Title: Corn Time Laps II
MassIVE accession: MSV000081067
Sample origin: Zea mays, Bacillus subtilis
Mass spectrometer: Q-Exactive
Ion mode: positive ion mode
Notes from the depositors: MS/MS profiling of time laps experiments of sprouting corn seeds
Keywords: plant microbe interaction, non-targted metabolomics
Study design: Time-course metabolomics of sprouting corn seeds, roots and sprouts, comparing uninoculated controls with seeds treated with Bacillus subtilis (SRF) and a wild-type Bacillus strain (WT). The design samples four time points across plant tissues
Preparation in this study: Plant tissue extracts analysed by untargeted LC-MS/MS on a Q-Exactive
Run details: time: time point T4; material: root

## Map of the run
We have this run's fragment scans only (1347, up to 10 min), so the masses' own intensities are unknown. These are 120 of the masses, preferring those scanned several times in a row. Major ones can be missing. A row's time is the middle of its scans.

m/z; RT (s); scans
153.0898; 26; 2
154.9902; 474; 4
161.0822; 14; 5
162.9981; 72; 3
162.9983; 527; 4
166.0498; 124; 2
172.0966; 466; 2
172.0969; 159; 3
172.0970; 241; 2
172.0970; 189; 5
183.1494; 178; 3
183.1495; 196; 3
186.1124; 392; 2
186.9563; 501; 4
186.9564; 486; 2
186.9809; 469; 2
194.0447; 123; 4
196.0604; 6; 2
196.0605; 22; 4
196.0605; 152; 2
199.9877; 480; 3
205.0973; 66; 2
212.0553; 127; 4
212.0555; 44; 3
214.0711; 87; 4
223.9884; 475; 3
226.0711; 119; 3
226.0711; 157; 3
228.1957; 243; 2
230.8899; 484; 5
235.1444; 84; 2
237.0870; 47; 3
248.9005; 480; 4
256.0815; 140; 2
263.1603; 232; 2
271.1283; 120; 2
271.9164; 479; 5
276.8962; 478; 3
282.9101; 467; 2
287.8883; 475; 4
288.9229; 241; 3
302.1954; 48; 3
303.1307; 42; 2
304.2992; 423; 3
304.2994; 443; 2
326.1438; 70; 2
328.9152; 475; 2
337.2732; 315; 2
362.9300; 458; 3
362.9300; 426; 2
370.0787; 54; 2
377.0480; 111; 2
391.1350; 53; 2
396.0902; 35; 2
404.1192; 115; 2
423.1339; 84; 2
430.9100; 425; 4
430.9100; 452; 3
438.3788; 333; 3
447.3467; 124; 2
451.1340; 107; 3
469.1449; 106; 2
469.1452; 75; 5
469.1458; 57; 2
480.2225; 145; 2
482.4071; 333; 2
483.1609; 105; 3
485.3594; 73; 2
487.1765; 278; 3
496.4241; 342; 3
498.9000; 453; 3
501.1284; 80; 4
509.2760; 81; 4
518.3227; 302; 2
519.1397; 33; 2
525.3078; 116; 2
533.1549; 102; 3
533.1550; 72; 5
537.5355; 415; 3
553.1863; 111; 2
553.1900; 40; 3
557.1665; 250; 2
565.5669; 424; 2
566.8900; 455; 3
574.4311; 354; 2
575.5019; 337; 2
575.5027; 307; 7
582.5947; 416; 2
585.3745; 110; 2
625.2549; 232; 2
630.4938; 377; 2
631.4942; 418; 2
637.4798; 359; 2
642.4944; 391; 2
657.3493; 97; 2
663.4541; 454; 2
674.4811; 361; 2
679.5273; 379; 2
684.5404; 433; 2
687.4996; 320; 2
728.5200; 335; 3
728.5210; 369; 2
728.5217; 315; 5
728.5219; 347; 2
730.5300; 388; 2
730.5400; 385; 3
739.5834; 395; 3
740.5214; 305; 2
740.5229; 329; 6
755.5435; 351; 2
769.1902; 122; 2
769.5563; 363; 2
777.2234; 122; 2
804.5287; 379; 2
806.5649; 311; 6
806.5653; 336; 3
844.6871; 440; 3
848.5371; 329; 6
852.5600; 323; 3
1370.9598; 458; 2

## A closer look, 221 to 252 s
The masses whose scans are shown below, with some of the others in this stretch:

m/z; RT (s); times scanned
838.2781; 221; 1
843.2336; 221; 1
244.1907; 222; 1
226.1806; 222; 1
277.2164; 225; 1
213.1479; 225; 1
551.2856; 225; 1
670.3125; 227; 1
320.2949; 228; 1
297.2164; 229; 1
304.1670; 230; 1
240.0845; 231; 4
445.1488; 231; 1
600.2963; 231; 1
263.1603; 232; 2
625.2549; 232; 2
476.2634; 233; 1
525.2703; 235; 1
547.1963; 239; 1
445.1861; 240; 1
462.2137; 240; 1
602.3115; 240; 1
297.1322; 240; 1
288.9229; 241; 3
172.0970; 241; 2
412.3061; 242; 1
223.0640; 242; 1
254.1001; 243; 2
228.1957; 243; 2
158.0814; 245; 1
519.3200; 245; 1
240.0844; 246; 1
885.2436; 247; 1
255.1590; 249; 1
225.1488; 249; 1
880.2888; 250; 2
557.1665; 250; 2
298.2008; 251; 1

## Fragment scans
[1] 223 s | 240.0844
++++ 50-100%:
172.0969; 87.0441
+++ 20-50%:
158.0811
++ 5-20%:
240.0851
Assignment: C9H15NNaO5+; most likely C9H15NO5 as [M+Na]+. No structure assigned. Another ion of the same compound would help confirm this.
Peaks:
  87.0441: C4H7O2+
  158.0811: C7H12NO3+
  172.0969: C8H14NO3+
  240.0851: C9H15NNaO5+ precursor

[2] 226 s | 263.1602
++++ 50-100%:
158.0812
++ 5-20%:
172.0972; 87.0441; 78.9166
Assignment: Tentative composition C11H23N2O5+.
Candidates, with the chance of each:
  6% NCCOCCOCCNC(=O)CCCC(=O)O as [M+H]+
  6% 2-(butanoylamino)-5-ethoxy-5-oxopentanoic acid, CCCC(=O)NC(CCC(=O)OCC)C(=O)O as [M+NH4]+
  88% none of these
Peaks:
  87.0441: C4H7O2+
  158.0812: C7H12NO3+
  172.0972: C8H14NO3+

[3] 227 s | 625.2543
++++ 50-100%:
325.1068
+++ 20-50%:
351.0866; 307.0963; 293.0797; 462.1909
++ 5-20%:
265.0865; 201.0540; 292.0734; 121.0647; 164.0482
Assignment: Formula C36H36N2O8, ion [M+H]+. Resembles Grossamide or its isomer (COc1cc(C2Oc3c(OC)cc(C=CC(=O)NCCc4ccc(O)cc4)cc3C2C(=O)NCCc2ccc(O)cc2)ccc1O) but not peak for peak; possibly an isomer.
Peaks:
  121.0647: C8H9O+
  201.0540: C12H9O3+
  265.0865: C17H13O3+
  307.0963: C19H15O4+
  325.1068: C19H17O5+
  351.0866: C20H15O6+
  462.1909: C27H28NO6+

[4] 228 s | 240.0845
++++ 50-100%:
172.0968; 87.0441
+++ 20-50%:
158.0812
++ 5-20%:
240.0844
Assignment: C9H15NNaO5+; most likely C9H15NO5 as [M+Na]+. No structure assigned. Another ion of the same compound would help confirm this.
Peaks:
  87.0441: C4H7O2+
  158.0812: C7H12NO3+
  172.0968: C8H14NO3+
  240.0844: C9H15NNaO5+ precursor

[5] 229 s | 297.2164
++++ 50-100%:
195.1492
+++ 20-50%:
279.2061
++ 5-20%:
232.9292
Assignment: C16H29N2O3+; most likely C16H28N2O3 as [M+H]+. No structure assigned.
Peaks:
  195.1492: C11H19N2O+
  279.2061: C16H27N2O2+

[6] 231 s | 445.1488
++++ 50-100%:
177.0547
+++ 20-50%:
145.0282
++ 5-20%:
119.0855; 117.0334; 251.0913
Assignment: [M+H]+ of C23H24O9; best candidate, uncertain: Diferuloyl glycerol, COc1cc(C=CC(=O)OCC(O)COC(=O)C=Cc2ccc(O)c(OC)c2)ccc1O. Likely class: Cinnamic acids and derivatives.
Candidates for C23H24O9 [M+H]+, with the chance of each:
  60% Diferuloyl glycerol, COc1cc(C=CC(=O)OCC(O)COC(=O)C=Cc2ccc(O)c(OC)c2)ccc1O
  26% 1,2-diferuloyl-glycerol, COc1cc(C=CC(=O)OCC(CO)OC(=O)C=Cc2ccc(O)c(OC)c2)ccc1O
  14% none of these
Peaks:
  117.0334: C8H5O+
  119.0855: C9H11+
  145.0282: C9H5O2+
  177.0547: C10H9O3+
  251.0913: C13H15O5+

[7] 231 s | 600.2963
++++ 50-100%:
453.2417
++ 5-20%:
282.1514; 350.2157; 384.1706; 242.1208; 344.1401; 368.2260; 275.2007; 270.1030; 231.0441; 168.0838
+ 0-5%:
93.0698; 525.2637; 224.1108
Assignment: Tentative composition C28H46N3O9S+. This scan alone may not settle the call.
Peaks:
  93.0698: C7H9+
  168.0838: C9H14NS+
  224.1108: C12H18NOS+
  242.1208: C12H20NO2S+
  270.1030: C18H12N3+
  275.2007: C18H27O2+
  282.1514: C15H24NO2S+
  453.2417: C23H37N2O5S+
  525.2637: C26H41N2O7S+

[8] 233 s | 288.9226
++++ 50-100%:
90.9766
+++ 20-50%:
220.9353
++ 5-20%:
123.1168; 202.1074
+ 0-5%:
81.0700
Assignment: Reads as inorganic or metal-containing ion. This scan alone may not settle the call.

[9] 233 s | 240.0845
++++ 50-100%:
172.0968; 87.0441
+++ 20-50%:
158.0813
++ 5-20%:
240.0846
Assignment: C9H15NNaO5+; most likely C9H15NO5 as [M+Na]+. No structure assigned. Another ion of the same compound would help confirm this.
Peaks:
  87.0441: C4H7O2+
  158.0813: C7H12NO3+
  172.0968: C8H14NO3+
  240.0846: C9H15NNaO5+ precursor

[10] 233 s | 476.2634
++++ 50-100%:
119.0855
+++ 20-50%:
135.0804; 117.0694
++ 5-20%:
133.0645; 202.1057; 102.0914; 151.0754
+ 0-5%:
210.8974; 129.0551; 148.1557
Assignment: Fragments with one fitting formula: 119.0855 C9H11+, 117.0694 C9H9+, 102.0914 C5H12NO+. No confident formula. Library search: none.

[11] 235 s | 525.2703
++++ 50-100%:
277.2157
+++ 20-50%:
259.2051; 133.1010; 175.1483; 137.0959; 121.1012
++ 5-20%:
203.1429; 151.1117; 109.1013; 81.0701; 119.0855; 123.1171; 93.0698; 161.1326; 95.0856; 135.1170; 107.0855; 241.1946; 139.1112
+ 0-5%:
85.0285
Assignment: Ion formula C27H41O10+; adduct and structure open.
Peaks:
  81.0701: C6H9+
  85.0285: C4H5O2+
  93.0698: C7H9+
  95.0856: C7H11+
  107.0855: C8H11+
  109.1013: C8H13+
  119.0855: C9H11+
  121.1012: C9H13+
  123.1171: C9H15+
  133.1010: C10H13+
  135.1170: C10H15+
  137.0959: C9H13O+
  139.1112: C9H15O+
  151.1117: C10H15O+
  161.1326: C12H17+
  175.1483: C13H19+
  203.1429: C14H19O+
  241.1946: C18H25+
  259.2051: C18H27O+
  277.2157: C18H29O2+

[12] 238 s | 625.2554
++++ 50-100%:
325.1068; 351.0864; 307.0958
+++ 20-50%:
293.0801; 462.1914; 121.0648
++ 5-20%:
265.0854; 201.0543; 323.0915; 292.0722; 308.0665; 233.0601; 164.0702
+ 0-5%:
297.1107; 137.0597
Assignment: [M+H]+ of C36H36N2O8; best candidate, uncertain: Grossamide or its isomer, COc1cc(C2Oc3c(OC)cc(C=CC(=O)NCCc4ccc(O)cc4)cc3C2C(=O)NCCc2ccc(O)cc2)ccc1O. Likely class: 2-arylbenzofuran flavonoids.
Candidates for C36H36N2O8 [M+H]+, with the chance of each:
  50% Grossamide or its isomer, COc1cc(C2Oc3c(OC)cc(C=CC(=O)NCCc4ccc(O)cc4)cc3C2C(=O)NCCc2ccc(O)cc2)ccc1O
  3% COc1cc(C=C(Oc2ccc(C=CC(=O)NCCc3ccc(O)cc3)cc2OC)C(=O)NCCc2ccc(O)cc2)ccc1O
  47% none of these
Peaks:
  121.0648: C8H9O+
  137.0597: C8H9O2+
  164.0702: C9H10NO2+
  201.0543: C12H9O3+
  233.0601: C16H9O2+
  265.0854: C17H13O3+
  293.0801: C18H13O4+
  297.1107: C18H17O4+
  307.0958: C19H15O4+
  323.0915: C19H15O5+
  325.1068: C19H17O5+
  351.0864: C20H15O6+
  462.1914: C27H28NO6+

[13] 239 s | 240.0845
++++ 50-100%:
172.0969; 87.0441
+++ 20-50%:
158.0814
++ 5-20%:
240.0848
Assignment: C9H15NNaO5+; most likely C9H15NO5 as [M+Na]+. No structure assigned. Another ion of the same compound would help confirm this.
Peaks:
  87.0441: C4H7O2+
  158.0814: C7H12NO3+
  172.0969: C8H14NO3+
  240.0848: C9H15NNaO5+ precursor

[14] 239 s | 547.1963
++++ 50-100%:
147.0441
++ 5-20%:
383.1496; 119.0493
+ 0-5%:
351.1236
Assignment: Tentative composition C31H31O9+.
Peaks:
  119.0493: C8H7O+
  147.0441: C9H7O2+
  351.1236: C21H19O5+
  383.1496: C22H23O6+

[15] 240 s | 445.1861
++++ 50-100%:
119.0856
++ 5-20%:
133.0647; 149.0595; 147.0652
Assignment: Ion formula C24H29O8+; adduct and structure open.
Peaks:
  119.0856: C9H11+
  133.0647: C9H9O+
  147.0652: C6H11O4+
  149.0595: C9H9O2+

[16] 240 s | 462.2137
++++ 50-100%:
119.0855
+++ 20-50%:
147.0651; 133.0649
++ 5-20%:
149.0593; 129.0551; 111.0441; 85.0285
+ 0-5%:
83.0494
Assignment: Tentative composition C24H32NO8+. This scan alone may not settle the call.
Peaks:
  83.0494: C5H7O+
  85.0285: C4H5O2+
  111.0441: C6H7O2+
  119.0855: C9H11+
  129.0551: C6H9O3+
  133.0649: C9H9O+
  147.0651: C6H11O4+
  149.0593: C9H9O2+

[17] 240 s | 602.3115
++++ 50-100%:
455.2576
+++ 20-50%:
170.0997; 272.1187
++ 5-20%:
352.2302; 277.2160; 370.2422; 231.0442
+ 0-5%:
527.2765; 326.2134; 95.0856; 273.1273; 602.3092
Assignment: Tentative composition C28H48N3O9S+. This scan alone may not settle the call.
Peaks:
  95.0856: C7H11+
  170.0997: C9H16NS+
  272.1187: C18H14N3+
  277.2160: C18H29O2+
  326.2134: C18H32NO2S+
  352.2302: C20H34NO2S+
  455.2576: C23H39N2O5S+
  527.2765: C26H43N2O7S+
  602.3092: C28H48N3O9S+ precursor

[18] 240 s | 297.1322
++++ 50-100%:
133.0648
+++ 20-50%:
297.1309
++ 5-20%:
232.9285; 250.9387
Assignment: C15H21O6+; most likely C15H20O6 as [M+H]+. No structure assigned.
Peaks:
  133.0648: C9H9O+
  297.1309: C15H21O6+ precursor

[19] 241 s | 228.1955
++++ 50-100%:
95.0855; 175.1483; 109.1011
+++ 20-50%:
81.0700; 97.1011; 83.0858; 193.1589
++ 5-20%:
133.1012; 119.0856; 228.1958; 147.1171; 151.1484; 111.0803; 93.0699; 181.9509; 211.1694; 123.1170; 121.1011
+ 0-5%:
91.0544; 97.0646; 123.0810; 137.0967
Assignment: Ion formula C13H26NO2+; adduct and structure open. Likely class: Fatty Acyls.
Peaks:
  81.0700: C6H9+
  83.0858: C6H11+
  91.0544: C7H7+
  93.0699: C7H9+
  95.0855: C7H11+
  97.0646: C6H9O+
  97.1011: C7H13+
  109.1011: C8H13+
  111.0803: C7H11O+
  119.0856: C9H11+
  121.1011: C9H13+
  123.0810: C8H11O+
  123.1170: C9H15+
  133.1012: C10H13+
  147.1171: C11H15+
  151.1484: C11H19+
  175.1483: C13H19+
  193.1589: C13H21O+
  211.1694: C13H23O2+
  228.1958: C13H26NO2+ precursor

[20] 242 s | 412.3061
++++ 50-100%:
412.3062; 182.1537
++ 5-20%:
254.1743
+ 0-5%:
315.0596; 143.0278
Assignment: Tentative composition C23H42NO5+.
Candidates for C23H41NO5 [M+H]+, with the chance of each:
  27% CCCCCCC1CC(=O)N(CCOCCOCC(=O)C(CC)CCCC)C1=O
  73% none of these
Peaks:
  182.1537: C11H20NO+
  254.1743: C14H24NO3+
  412.3062: C23H42NO5+ precursor

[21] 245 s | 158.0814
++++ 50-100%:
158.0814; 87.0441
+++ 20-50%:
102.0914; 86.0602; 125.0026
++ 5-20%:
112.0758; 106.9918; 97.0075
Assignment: Tentative composition C7H12NO3+.
Peaks:
  86.0602: C4H8NO+
  87.0441: C4H7O2+
  102.0914: C5H12NO+
  112.0758: C6H10NO+
  158.0814: C7H12NO3+ precursor

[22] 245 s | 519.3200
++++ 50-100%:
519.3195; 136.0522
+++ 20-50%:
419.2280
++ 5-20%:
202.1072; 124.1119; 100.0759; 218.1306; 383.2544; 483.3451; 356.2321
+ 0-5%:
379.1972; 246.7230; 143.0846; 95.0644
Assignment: Mass differences fit HCl to 483.3451. Fragments with one fitting formula: 143.0846 C11H11+, 124.1119 C8H14N+, 100.0759 C5H10NO+. No confident formula. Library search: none.

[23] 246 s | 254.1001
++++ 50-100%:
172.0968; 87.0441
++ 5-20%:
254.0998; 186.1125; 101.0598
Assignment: [M+Na]+ of C10H17NO5; best candidate, uncertain: 2-[acetyl(2-acetyloxyethyl)amino]ethyl acetate, CC(=O)OCCN(CCOC(C)=O)C(C)=O.
Candidates for C10H17NO5 [M+Na]+, with the chance of each:
  65% 2-[acetyl(2-acetyloxyethyl)amino]ethyl acetate, CC(=O)OCCN(CCOC(C)=O)C(C)=O
  35% none of these
Peaks:
  87.0441: C4H7O2+
  101.0598: C5H9O2+
  172.0968: C8H14NO3+
  186.1125: C9H16NO3+
  254.0998: C10H17NNaO5+ precursor

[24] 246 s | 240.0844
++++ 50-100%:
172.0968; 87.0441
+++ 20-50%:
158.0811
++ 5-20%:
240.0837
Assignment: C9H15NNaO5+; most likely C9H15NO5 as [M+Na]+. No structure assigned. Another ion of the same compound would help confirm this.
Peaks:
  87.0441: C4H7O2+
  158.0811: C7H12NO3+
  172.0968: C8H14NO3+
  240.0837: C9H15NNaO5+ precursor

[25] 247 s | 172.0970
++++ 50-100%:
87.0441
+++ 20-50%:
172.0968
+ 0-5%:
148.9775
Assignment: Ion formula C8H14NO3+; adduct and structure open. This scan alone may not settle the call.
Peaks:
  87.0441: C4H7O2+
  172.0968: C8H14NO3+ precursor

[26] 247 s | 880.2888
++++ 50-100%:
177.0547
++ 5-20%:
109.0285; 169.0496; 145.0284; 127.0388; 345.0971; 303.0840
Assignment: Tentatively COc1cc(C=CC(=O)OCC2OC(COC(C)=O)(OC3OC(COC(C)=O)C(O)C(OC(C)=O)C3OC(C)=O)C(OC(=O)C=Cc3ccc(O)c(OC)c3)C2O)ccc1O or a related isomer (C40H46O21, [M+NH4]+). Likely class: Carboxylic acids and derivatives.
Peaks:
  109.0285: C6H5O2+
  127.0388: C6H7O3+
  145.0284: C9H5O2+
  169.0496: C8H9O4+
  177.0547: C10H9O3+
  345.0971: C18H17O7+

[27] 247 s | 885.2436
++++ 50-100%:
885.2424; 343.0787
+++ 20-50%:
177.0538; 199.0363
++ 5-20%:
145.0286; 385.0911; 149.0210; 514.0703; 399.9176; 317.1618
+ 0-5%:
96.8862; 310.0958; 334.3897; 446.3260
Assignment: Elutes with scan 26, and the two masses fit one molecule, C40H46O21, as [M+NH4]+ there and [M+Na]+ here. Tentatively COc1cc(C=CC(=O)OCC2OC(COC(C)=O)(OC3OC(COC(C)=O)C(O)C(OC(C)=O)C3OC(C)=O)C(OC(=O)C=Cc3ccc(O)c(OC)c3)C2O)ccc1O or a related isomer (C40H46O21, [M+Na]+). Likely class: Carboxylic acids and derivatives.
Peaks:
  145.0286: C9H5O2+
  149.0210: C6H6NaO3+
  177.0538: C10H9O3+
  199.0363: C10H8NaO3+
  343.0787: C16H16NaO7+
  885.2424: C40H46NaO21+ precursor

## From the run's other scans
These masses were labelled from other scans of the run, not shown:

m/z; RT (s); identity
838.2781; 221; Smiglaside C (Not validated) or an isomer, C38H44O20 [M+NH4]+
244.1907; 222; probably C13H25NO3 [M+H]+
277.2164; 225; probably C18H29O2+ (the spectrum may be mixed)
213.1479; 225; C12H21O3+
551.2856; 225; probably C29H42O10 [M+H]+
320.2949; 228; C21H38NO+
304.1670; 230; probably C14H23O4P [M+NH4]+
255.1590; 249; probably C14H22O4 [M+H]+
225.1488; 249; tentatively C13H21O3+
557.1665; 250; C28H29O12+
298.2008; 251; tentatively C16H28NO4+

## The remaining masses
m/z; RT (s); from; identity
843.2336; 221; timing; probably [M+Na]+ of the molecule that gives 838.2781 (Smiglaside C (Not validated) or an isomer)
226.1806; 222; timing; probably [M+H-H2O]+ of the molecule that gives 244.1907 (C13H25NO3)
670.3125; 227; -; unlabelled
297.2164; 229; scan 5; probably C16H28N2O3 [M+H]+
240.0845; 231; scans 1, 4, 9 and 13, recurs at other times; probably C9H15NO5 [M+Na]+ (perhaps background, or a peak's tail)
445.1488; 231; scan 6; tentatively Diferuloyl glycerol, C23H24O9 [M+H]+
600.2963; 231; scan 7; tentatively C28H46N3O9S+
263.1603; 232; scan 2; tentatively C11H23N2O5+
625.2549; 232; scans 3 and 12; tentatively Grossamide or its isomer, C36H36N2O8 [M+H]+
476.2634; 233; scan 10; unlabelled
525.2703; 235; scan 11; C27H41O10+
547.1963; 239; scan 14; tentatively C31H31O9+
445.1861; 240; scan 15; C24H29O8+
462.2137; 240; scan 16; tentatively C24H32NO8+
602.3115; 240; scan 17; tentatively C28H48N3O9S+
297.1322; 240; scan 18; probably C15H20O6 [M+H]+
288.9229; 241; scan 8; probably an inorganic or metal-containing ion
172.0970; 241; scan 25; probably C8H14NO3+
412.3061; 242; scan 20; tentatively C23H42NO5+
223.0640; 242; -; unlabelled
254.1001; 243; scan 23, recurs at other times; tentatively 2-[acetyl(2-acetyloxyethyl)amino]ethyl acetate, C10H17NO5 [M+Na]+, usually a lab contaminant (perhaps background, or a peak's tail)
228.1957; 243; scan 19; C13H26NO2+
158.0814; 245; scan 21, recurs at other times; tentatively C7H12NO3+ (perhaps background, or a peak's tail)
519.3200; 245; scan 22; unlabelled
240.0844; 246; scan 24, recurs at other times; probably C9H15NO5 [M+Na]+ (perhaps background, or a peak's tail)
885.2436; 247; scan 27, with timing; probably [M+Na]+ of the molecule that gives 880.2888 (C40H46O21)
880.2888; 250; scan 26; tentatively COc1cc(C=CC(=O)OCC2OC(COC(C)=O)(OC3OC(COC(C)=O)C(O)C(OC(C)=O)C3OC(C)=O)C(OC(=O)C=Cc3ccc(O)c(OC)c3)C2O)ccc1O or an isomer, C40H46O21 [M+NH4]+

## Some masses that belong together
- At 221 s, 2 masses probably come from one molecule, Smiglaside C (Not validated) or an isomer (C38H44O20): 838.2781 [M+NH4]+ and 843.2336 [M+Na]+.
- At 222 s, 2 masses probably come from one molecule, C13H25NO3: 244.1907 [M+H]+ and 226.1806 [M+H-H2O]+.
- At 250 s, 2 masses probably come from one molecule, tentatively COc1cc(C=CC(=O)OCC2OC(COC(C)=O)(OC3OC(COC(C)=O)C(O)C(OC(C)=O)C3OC(C)=O)C(OC(=O)C=Cc3ccc(O)c(OC)c3)C2O)ccc1O or an isomer (C40H46O21): 880.2888 [M+NH4]+ and 885.2436 [M+Na]+.